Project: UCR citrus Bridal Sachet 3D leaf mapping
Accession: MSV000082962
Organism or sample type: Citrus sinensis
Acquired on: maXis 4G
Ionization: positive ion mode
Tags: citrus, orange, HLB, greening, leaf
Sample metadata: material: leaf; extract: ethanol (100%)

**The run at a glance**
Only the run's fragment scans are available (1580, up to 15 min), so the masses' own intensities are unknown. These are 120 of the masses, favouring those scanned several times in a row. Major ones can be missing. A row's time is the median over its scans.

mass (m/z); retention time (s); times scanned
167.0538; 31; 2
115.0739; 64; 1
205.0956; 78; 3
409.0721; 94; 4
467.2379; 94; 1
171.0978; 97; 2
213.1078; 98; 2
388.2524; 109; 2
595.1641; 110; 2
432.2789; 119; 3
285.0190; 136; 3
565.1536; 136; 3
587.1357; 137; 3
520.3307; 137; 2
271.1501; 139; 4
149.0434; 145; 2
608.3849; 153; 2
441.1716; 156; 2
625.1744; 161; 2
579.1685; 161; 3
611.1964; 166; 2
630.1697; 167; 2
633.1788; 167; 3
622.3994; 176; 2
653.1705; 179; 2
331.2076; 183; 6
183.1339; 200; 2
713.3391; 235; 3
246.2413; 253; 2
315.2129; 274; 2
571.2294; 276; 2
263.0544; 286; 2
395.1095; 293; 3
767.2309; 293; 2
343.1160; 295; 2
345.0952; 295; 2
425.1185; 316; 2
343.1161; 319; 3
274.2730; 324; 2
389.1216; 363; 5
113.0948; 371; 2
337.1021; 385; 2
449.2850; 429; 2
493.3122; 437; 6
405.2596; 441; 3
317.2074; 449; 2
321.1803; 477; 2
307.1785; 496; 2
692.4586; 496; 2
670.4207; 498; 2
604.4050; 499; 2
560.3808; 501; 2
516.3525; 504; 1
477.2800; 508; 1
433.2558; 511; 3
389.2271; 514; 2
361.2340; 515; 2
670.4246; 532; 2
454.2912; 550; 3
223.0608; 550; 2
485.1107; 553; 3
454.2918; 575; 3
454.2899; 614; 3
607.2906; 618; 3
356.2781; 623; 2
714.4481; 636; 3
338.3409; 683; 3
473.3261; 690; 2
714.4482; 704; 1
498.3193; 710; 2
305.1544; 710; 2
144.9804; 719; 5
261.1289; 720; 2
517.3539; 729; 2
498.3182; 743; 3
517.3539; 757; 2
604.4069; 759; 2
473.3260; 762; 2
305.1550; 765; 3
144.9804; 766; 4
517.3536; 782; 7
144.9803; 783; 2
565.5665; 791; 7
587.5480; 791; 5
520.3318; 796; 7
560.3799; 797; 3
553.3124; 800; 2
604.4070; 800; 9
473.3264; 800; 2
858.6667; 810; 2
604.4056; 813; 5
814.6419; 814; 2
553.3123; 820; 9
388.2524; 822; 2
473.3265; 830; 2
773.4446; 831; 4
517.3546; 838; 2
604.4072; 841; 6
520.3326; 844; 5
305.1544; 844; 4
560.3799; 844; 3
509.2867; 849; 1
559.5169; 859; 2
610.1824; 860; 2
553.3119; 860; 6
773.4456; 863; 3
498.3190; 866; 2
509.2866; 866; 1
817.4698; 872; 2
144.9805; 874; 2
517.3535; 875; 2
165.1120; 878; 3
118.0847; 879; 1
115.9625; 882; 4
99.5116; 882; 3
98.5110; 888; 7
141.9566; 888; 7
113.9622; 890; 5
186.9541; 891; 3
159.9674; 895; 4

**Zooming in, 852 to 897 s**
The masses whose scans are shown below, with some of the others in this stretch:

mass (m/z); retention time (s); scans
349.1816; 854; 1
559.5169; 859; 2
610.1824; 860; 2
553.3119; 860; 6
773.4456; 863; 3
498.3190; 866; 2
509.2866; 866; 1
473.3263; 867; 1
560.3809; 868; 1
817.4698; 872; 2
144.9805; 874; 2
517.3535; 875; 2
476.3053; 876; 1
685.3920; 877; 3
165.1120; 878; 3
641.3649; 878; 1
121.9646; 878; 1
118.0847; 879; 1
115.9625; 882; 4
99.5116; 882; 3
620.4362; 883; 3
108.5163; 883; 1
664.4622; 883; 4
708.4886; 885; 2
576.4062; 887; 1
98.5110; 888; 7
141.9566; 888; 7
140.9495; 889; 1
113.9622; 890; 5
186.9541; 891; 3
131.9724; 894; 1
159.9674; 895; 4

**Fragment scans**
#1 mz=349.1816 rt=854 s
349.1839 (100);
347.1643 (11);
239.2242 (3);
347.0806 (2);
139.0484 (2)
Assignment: Tentative composition C16H29O8+. Possibly formed in the source.

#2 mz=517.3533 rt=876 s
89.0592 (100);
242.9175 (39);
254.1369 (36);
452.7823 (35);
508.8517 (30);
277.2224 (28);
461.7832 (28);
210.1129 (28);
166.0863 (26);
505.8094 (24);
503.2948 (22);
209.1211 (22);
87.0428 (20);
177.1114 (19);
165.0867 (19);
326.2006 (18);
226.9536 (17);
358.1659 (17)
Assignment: Tentative composition C28H51O8+. What was isolated is the M+2 isotope of that ion.

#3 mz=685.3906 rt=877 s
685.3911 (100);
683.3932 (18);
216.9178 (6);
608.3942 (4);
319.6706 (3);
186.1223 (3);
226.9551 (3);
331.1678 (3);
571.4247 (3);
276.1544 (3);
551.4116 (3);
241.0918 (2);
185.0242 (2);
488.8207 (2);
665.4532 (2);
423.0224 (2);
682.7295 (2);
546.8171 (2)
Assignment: Ion formula C34H62KO11+; adduct and structure open. Another ion of the same compound would help confirm this.

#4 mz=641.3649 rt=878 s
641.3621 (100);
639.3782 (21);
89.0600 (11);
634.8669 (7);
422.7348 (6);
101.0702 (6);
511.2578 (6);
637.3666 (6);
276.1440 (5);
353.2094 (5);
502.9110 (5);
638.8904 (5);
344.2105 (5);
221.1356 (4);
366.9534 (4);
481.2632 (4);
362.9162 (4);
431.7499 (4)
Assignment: Tentative composition C32H58KO10+. Another ion of the same compound would help confirm this.

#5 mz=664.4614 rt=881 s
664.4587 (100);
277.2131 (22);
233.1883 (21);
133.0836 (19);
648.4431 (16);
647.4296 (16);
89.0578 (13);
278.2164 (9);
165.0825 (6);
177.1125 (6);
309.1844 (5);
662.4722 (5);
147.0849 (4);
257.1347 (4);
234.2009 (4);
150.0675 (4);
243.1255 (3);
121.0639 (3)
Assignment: Tentative composition C34H66NO11+. (p = 0.58).
Peaks:
664.4587 = C34H66NO11+ (precursor)
647.4296 = C34H63O11+ (NH3 lost)
309.1844 = C21H25O2+
277.2131 = C18H29O2+
121.0639 = C8H9O+
89.0578 = C4H9O2+
Ranked candidates for C34H62O11 [M+NH4]+:
CC(C)(C)c1ccc(OCCOCCOCCOCCOCCOCCOCCOCCOCCOCCO)c(C(C)(C)C)c1, p=10%
CCCCCCCCc1ccc(OCCOCCOCCOCCOCCOCCOCCOCCOCCOCCO)cc1, p=7%
Oxtoxynol-10, CC(C)(C)CC(C)(C)c1ccc(OCCOCCOCCOCCOCCOCCOCCOCCOCCOCCO)cc1, p=6%
something else, p=77%

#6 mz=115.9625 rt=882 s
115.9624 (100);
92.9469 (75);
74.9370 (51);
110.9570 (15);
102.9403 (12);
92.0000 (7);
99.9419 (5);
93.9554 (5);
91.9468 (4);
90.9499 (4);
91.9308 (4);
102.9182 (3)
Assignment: Reads as inorganic or metal-containing ion. (p = 0.80)

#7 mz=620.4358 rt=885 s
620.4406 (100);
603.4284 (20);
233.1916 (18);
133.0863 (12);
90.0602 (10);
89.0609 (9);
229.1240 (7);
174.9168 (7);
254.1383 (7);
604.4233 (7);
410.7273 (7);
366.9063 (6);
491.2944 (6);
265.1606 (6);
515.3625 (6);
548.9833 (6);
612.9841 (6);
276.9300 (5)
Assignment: Tentative composition C32H62NO10+. This scan alone may not settle the call.

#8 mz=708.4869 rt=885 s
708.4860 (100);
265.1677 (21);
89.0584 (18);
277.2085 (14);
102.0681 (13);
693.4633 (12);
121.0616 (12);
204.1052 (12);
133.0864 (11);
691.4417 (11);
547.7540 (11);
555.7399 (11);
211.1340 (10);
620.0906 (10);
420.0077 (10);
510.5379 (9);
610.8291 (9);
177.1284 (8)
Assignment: Tentative composition C36H70NO12+. This scan alone may not settle the call.

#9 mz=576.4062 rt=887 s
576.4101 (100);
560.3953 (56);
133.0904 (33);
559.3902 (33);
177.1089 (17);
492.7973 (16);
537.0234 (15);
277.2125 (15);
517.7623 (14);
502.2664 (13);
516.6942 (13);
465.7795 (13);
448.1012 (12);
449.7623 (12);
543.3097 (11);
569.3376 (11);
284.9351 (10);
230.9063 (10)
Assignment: Tentative composition C30H58NO9+. This scan alone may not settle the call. Some main peaks are unassigned, so the spectrum may be mixed.

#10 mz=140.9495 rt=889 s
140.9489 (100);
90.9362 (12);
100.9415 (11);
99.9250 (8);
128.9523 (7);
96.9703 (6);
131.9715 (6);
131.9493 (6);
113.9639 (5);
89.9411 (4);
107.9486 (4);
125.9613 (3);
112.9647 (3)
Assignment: Reads as inorganic or metal-containing ion. This scan alone may not settle the call. (p = 0.68)

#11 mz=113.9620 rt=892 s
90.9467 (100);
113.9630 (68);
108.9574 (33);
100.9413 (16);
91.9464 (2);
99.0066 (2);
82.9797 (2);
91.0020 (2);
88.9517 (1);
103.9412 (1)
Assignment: Reads as inorganic or metal-containing ion. This scan alone may not settle the call. (p = 0.65)

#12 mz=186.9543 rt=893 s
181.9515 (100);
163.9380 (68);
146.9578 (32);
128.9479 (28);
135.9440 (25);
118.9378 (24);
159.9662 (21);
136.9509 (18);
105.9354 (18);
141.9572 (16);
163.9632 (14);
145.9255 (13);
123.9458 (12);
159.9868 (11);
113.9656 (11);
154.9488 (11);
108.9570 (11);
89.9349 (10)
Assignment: Reads as inorganic or metal-containing ion. (p = 0.80)

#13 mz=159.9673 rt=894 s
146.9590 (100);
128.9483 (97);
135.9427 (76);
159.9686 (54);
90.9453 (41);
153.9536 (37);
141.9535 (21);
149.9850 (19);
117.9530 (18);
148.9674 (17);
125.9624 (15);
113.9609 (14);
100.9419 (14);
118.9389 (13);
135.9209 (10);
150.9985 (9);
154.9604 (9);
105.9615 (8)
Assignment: Reads as inorganic or metal-containing ion. (p = 0.80)

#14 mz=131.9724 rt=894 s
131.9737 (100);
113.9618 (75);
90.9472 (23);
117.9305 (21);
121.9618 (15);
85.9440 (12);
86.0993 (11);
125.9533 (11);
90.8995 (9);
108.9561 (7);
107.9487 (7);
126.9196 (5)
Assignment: Reads as inorganic or metal-containing ion. (p = 0.80)

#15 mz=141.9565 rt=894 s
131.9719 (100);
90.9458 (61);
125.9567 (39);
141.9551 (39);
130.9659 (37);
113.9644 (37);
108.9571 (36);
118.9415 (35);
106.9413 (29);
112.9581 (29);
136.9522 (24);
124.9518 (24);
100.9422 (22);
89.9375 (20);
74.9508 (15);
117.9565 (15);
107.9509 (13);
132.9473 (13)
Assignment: Reads as inorganic or metal-containing ion. This scan alone may not settle the call. (p = 0.78)

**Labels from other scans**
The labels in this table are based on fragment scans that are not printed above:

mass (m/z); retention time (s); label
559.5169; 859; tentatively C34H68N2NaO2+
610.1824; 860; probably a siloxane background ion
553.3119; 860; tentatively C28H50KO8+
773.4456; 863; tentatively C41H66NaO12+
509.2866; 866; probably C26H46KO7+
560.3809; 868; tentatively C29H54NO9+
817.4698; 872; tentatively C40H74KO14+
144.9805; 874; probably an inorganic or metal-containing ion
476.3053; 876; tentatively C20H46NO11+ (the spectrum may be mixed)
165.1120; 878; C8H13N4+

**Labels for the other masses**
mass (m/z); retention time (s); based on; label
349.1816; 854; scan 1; tentatively C16H29O8+
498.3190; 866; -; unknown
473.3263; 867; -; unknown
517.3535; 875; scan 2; perhaps an isotope peak of C28H51O8+
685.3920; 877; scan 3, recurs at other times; probably C34H62KO11+ (perhaps background, or a peak's tail)
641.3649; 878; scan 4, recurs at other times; tentatively C32H58KO10+ (perhaps background, or a peak's tail)
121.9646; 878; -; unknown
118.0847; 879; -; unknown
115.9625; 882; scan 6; probably an inorganic or metal-containing ion
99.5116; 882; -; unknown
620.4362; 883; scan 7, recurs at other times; tentatively C32H62NO10+ (perhaps background, or a peak's tail)
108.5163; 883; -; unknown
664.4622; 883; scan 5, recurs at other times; tentatively C34H66NO11+ (perhaps background, or a peak's tail)
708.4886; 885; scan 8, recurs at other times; tentatively C36H70NO12+ (perhaps background, or a peak's tail)
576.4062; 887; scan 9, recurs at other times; tentatively C30H58NO9+ (the spectrum may be mixed) (perhaps background, or a peak's tail)
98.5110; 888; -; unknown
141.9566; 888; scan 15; probably an inorganic or metal-containing ion
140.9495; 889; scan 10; probably an inorganic or metal-containing ion
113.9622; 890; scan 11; probably an inorganic or metal-containing ion
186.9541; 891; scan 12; probably an inorganic or metal-containing ion
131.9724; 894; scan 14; probably an inorganic or metal-containing ion
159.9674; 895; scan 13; probably an inorganic or metal-containing ion